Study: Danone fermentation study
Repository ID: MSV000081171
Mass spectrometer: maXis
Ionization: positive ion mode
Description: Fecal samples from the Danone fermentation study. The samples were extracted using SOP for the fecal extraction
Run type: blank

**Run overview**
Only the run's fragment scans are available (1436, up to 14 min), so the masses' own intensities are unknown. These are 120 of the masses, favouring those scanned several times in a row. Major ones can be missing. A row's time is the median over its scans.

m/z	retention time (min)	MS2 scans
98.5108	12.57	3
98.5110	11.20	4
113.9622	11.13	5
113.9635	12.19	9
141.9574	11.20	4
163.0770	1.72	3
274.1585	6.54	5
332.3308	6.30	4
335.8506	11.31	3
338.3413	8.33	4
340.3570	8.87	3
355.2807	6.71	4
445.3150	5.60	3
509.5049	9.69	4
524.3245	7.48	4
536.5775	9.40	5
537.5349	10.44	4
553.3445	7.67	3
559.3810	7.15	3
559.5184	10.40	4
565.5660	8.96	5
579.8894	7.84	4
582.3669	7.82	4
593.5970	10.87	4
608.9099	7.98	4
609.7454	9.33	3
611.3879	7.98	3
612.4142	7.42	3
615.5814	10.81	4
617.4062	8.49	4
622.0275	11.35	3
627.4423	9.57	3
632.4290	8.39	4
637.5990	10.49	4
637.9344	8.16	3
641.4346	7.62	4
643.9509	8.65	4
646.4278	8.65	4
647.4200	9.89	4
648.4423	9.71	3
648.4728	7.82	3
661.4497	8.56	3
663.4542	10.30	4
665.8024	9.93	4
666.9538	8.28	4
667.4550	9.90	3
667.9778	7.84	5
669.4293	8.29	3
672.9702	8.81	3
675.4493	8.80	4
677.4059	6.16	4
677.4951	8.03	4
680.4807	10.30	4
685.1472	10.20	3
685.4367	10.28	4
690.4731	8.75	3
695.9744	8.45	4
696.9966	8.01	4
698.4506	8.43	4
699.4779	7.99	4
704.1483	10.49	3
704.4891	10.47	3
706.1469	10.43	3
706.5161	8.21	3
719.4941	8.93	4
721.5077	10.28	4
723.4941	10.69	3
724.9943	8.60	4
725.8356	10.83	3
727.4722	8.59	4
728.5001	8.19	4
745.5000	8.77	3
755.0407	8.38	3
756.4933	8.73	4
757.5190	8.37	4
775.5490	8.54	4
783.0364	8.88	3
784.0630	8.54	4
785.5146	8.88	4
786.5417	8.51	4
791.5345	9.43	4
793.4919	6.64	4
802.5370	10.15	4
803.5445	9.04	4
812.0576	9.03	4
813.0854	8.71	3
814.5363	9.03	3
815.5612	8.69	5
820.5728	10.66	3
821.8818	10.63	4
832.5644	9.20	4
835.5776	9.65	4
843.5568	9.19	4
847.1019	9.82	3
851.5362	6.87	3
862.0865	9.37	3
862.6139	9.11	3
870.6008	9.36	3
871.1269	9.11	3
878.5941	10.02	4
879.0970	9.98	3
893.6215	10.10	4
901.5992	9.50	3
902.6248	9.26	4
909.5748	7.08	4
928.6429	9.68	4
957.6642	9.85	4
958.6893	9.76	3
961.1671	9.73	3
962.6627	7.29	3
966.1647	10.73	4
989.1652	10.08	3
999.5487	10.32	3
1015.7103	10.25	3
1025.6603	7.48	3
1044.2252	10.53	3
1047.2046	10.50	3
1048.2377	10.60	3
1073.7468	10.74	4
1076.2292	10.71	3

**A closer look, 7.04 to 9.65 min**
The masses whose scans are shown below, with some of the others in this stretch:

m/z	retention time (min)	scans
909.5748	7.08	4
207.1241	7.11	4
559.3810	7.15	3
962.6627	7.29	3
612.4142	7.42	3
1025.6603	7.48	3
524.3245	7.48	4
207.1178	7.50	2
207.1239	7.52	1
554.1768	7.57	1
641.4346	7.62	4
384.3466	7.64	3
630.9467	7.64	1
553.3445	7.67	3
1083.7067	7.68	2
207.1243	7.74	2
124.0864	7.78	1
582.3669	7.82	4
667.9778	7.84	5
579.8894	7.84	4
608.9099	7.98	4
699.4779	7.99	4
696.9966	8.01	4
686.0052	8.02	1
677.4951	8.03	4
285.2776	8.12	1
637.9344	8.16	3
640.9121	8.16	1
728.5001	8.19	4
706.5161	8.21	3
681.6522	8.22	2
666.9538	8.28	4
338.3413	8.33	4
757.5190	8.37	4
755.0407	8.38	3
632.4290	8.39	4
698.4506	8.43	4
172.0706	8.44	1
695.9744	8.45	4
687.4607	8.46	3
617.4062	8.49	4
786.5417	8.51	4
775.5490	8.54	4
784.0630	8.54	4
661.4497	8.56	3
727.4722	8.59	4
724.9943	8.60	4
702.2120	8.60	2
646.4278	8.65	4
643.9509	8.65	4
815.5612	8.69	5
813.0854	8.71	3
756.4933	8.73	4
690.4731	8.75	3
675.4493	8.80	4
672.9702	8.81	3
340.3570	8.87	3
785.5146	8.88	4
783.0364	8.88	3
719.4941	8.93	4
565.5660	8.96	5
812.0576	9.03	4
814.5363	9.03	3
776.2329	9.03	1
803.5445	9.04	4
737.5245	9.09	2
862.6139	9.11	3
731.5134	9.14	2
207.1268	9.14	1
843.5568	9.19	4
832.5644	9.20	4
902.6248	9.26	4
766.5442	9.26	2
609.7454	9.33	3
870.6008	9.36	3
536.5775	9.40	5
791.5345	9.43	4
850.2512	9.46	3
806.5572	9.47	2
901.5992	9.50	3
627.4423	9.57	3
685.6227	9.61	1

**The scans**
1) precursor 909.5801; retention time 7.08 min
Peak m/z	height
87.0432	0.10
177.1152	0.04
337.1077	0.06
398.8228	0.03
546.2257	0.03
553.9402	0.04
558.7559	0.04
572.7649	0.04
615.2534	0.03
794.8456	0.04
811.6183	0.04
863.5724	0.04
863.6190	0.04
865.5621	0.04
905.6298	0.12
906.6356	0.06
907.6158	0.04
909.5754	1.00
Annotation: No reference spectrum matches. Formula: undetermined. Losses from the precursor: CH2O2 to 863.5724. By mass alone: 87.0432 C4H7O2+.

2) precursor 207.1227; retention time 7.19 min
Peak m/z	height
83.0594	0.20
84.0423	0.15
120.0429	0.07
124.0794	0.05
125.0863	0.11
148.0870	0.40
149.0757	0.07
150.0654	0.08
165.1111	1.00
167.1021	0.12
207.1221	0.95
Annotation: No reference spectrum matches. Formula: undetermined. Losses from the precursor: C2H2O to 165.1111. By mass alone: 83.0594 C4H7N2+.

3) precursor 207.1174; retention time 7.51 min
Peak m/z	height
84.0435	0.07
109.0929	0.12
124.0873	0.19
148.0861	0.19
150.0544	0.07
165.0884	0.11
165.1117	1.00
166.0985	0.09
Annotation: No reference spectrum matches. Formula: undetermined.

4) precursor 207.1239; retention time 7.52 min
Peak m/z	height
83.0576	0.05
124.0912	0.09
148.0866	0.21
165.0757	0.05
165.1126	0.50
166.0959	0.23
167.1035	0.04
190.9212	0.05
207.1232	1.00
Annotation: The ion is C10H15N4O+. This scan alone may not settle the call.
Fragment ions: m/z 207.1232 C10H15N4O+ (precursor) | m/z 165.1126 C8H13N4+ (loss of C2H2O) | m/z 148.0866 C8H10N3+ (loss of C2H5NO)

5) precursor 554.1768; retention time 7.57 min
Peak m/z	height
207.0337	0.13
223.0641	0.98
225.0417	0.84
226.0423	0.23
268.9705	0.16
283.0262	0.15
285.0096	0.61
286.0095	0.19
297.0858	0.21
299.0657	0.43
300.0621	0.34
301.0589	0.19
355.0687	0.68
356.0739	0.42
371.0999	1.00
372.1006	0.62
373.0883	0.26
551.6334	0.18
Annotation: Likely siloxane background ion.

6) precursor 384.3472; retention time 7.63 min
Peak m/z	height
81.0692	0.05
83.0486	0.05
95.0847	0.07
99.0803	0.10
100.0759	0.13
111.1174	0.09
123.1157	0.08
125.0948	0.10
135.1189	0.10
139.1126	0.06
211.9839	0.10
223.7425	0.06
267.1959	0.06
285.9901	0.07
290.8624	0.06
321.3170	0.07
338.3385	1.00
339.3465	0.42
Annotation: C23H46NO3+; most likely C23H45NO3 as [M+H]+. No structure assigned.

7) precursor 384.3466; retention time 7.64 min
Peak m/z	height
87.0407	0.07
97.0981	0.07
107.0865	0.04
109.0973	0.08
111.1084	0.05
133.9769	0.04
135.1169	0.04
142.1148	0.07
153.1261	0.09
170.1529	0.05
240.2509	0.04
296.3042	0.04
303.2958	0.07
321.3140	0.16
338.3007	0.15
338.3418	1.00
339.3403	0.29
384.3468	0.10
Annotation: C23H46NO3+; most likely C23H45NO3 as [M+H]+. No structure assigned.
Fragment ions: m/z 384.3468 C23H46NO3+ (precursor) | m/z 338.3418 C22H44NO+ (loss of CH2O2) | m/z 321.3140 C22H41O+ (loss of CH5NO2) | m/z 170.1529 C10H20NO+ | m/z 135.1169 C10H15+

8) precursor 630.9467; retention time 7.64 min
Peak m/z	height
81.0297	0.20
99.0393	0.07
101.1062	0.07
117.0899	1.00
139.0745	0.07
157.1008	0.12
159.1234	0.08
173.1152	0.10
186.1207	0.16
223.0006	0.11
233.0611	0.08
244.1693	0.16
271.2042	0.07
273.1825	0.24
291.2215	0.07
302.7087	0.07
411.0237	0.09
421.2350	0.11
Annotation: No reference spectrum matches. Formula: undetermined. By mass alone: 159.1234 C6H15N4O+, 157.1008 C12H13+, 101.1062 C5H13N2+.

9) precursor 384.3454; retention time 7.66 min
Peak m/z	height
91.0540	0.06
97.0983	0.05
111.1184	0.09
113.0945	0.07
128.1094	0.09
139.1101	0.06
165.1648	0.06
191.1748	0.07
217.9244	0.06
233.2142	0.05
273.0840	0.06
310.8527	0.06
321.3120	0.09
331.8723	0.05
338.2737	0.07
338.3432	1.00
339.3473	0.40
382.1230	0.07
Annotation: The ion is C23H46NO3+. This scan alone may not settle the call.
Fragment ions: m/z 338.3432 C22H44NO+ (loss of CH2O2) | m/z 91.0540 C7H7+

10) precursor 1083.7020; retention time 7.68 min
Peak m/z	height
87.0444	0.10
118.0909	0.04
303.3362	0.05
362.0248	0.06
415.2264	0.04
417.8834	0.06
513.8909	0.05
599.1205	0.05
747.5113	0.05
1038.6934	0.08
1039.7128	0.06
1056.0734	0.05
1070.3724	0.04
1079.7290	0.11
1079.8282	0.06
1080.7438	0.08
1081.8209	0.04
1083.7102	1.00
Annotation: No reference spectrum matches. Formula: undetermined. Losses from the precursor: CO2 to 1039.7128. By mass alone: 87.0444 C4H7O2+.

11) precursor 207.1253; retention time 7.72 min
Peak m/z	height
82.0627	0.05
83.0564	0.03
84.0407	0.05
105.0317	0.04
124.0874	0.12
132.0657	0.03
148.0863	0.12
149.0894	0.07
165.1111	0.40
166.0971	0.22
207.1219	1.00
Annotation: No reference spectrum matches. Formula: undetermined. By mass alone: 166.0971 C8H12N3O+, 148.0863 C8H10N3+.

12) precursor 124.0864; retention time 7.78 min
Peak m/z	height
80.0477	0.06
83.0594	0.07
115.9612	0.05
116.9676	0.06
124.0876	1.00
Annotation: The ion is C6H10N3+. This scan alone may not settle the call.

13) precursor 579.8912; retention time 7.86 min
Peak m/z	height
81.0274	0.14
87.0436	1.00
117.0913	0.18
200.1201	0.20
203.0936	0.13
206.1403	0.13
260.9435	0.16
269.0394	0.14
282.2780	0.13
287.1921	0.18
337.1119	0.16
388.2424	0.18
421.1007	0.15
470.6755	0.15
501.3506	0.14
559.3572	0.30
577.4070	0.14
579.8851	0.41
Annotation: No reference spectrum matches. Formula: undetermined. By mass alone: 117.0913 C6H13O2+, 87.0436 C4H7O2+.

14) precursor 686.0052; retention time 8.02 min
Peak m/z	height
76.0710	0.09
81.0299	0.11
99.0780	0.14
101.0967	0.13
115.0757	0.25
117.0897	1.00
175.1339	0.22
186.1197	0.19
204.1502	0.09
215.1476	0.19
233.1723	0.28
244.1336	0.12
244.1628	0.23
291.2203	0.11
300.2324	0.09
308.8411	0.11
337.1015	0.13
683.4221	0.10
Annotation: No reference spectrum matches. Formula: undetermined. By mass alone: 115.0757 C6H11O2+, 101.0967 C6H13O+.

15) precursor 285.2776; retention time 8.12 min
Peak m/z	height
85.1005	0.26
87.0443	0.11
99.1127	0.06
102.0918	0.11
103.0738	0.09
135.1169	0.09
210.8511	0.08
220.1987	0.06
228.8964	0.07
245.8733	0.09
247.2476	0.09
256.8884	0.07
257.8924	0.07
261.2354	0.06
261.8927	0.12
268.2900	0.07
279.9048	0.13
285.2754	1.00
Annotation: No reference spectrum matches. Formula: undetermined. By mass alone: 87.0443 C4H7O2+, 85.1005 C6H13+.

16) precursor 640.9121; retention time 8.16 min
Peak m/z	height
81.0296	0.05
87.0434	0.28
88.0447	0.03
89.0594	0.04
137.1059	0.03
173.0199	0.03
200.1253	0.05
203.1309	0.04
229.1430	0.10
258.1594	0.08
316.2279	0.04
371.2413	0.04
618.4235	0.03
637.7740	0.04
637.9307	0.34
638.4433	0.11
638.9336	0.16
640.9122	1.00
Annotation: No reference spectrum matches. Formula: undetermined. By mass alone: 89.0594 C4H9O2+, 87.0434 C4H7O2+.

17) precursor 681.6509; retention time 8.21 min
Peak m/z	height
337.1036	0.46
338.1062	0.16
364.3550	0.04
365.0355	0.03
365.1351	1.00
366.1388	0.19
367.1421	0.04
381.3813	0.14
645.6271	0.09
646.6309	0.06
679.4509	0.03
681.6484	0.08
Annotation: Tentative composition C42H85N2O4+.

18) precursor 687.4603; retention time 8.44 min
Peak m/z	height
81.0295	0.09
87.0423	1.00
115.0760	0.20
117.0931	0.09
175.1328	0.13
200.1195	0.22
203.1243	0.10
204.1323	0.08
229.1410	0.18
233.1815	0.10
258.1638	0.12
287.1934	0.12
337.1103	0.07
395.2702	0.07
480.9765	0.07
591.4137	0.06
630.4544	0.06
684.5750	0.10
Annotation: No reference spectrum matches. Formula: undetermined. By mass alone: 115.0760 C6H11O2+.

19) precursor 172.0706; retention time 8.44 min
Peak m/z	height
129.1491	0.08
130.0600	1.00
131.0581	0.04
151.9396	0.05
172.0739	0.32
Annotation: C6H10N3O3+; most likely C6H9N3O3 as [M+H]+. No structure assigned. This scan alone may not settle the call.
Fragment ions: m/z 130.0600 C4H8N3O2+ (loss of C2H2O)

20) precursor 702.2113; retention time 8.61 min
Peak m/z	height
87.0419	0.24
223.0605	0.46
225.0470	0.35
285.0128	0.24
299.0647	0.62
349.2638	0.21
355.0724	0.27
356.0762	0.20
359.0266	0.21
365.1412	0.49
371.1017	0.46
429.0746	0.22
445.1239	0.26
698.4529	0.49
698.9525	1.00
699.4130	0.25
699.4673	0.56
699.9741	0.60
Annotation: Likely siloxane background ion. This scan alone may not settle the call.

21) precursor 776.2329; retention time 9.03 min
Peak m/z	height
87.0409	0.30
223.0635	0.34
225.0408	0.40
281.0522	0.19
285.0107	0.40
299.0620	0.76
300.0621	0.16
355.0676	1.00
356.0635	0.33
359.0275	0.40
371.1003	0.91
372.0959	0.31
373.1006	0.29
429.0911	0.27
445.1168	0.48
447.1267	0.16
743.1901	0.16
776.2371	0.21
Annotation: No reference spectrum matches. Formula: undetermined.

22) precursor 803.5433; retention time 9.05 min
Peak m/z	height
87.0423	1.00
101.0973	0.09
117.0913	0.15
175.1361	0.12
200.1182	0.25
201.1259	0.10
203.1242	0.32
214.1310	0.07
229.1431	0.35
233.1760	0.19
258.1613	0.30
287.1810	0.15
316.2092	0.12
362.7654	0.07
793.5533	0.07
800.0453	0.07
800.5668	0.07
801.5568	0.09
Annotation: Tentative composition C48H76NaO8+. This scan alone may not settle the call.

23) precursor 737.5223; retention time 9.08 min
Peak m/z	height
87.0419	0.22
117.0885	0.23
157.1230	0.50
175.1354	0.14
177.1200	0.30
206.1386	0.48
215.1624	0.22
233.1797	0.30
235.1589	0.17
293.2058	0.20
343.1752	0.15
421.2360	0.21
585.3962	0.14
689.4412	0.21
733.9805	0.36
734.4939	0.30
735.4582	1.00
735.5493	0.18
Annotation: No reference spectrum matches. Formula: undetermined. By mass alone: 157.1230 C9H17O2+.

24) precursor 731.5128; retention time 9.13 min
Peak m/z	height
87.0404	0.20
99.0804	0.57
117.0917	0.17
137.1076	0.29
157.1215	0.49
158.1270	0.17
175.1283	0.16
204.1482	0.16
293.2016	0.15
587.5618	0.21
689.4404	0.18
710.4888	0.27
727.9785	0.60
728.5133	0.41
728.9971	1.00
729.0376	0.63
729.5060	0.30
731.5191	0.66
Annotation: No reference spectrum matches. Formula: undetermined. By mass alone: 137.1076 C8H13N2+, 117.0917 C6H13O2+.

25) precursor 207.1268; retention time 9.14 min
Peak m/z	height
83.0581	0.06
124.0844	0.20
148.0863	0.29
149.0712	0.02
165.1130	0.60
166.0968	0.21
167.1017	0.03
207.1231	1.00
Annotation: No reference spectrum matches. Formula: undetermined.

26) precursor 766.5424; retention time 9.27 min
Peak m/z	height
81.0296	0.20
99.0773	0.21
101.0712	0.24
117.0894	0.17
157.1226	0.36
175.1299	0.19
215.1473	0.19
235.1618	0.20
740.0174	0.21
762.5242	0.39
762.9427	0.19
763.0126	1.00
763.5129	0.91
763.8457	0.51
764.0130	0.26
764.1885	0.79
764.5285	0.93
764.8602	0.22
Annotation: Tentative composition C43H77NO8P+. This scan alone may not settle the call. Some main peaks are unassigned, so the spectrum may be mixed.

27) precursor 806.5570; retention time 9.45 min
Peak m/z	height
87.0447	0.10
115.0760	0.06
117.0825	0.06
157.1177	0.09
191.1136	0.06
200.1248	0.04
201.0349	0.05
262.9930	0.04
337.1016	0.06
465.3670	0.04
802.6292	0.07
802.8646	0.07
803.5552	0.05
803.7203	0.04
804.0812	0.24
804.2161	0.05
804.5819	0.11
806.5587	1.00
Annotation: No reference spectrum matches. Formula: undetermined. By mass alone: 115.0760 C6H11O2+, 87.0447 C4H7O2+.

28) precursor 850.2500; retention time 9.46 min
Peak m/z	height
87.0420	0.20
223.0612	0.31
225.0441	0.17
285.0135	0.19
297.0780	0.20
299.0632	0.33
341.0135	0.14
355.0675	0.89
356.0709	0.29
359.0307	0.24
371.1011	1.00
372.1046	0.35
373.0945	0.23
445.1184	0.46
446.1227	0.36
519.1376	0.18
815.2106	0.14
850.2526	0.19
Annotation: Likely siloxane background ion. This scan alone may not settle the call.

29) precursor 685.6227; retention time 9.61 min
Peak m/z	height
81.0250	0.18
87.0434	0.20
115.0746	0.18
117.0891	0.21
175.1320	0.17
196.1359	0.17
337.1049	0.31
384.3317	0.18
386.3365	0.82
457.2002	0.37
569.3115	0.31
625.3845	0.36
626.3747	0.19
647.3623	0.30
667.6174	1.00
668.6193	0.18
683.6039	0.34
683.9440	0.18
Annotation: Tentative composition C44H81N2O3+. This scan alone may not settle the call.

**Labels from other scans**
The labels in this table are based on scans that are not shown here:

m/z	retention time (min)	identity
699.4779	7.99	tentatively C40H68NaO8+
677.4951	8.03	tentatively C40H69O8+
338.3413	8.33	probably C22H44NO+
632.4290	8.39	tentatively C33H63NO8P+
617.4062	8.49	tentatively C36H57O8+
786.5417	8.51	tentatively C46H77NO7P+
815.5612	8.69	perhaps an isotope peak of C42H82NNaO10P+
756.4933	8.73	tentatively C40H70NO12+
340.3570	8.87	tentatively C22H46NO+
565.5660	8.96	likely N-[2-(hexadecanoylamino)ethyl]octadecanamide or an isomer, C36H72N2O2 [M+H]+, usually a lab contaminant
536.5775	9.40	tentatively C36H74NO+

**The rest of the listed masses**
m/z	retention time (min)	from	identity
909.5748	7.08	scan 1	not assigned
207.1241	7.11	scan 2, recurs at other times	not assigned (perhaps background, or a peak's tail)
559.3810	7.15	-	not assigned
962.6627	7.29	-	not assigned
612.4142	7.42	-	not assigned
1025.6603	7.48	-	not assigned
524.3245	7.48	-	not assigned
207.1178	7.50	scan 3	not assigned
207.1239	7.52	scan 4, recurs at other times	probably C10H15N4O+ (perhaps background, or a peak's tail)
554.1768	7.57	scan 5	probably a siloxane background ion
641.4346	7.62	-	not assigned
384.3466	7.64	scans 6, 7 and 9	probably C23H45NO3 [M+H]+
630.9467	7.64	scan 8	not assigned
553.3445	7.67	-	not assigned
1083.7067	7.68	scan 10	not assigned
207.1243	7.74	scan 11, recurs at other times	not assigned (perhaps background, or a peak's tail)
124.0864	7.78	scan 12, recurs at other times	probably C6H10N3+ (perhaps background, or a peak's tail)
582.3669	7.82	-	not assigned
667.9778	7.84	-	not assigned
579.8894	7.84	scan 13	not assigned
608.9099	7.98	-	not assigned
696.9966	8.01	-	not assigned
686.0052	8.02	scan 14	not assigned
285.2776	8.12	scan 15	not assigned
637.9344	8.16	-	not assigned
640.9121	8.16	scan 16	not assigned
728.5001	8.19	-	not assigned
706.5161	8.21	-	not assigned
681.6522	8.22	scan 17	tentatively C42H85N2O4+
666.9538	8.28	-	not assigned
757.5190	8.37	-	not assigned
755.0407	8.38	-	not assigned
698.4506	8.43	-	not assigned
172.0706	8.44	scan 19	probably C6H9N3O3 [M+H]+
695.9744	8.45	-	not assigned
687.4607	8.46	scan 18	not assigned
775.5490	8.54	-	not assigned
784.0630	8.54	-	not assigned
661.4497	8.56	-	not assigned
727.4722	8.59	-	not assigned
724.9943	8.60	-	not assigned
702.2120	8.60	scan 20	probably a siloxane background ion
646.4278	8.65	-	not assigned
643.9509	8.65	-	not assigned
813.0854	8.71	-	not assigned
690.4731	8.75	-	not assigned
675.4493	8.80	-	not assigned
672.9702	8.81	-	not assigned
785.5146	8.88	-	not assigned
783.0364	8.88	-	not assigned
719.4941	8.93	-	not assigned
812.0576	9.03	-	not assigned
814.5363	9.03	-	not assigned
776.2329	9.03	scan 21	not assigned
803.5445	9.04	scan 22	tentatively C48H76NaO8+
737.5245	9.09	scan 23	not assigned
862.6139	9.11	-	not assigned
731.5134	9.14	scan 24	not assigned
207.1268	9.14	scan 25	not assigned
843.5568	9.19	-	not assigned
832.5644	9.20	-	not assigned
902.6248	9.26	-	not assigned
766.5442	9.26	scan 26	tentatively C43H77NO8P+ (the spectrum may be mixed)
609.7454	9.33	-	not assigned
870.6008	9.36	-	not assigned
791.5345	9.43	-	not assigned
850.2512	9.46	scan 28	probably a siloxane background ion
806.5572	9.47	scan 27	not assigned
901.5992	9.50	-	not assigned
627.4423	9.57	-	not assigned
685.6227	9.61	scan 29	tentatively C44H81N2O3+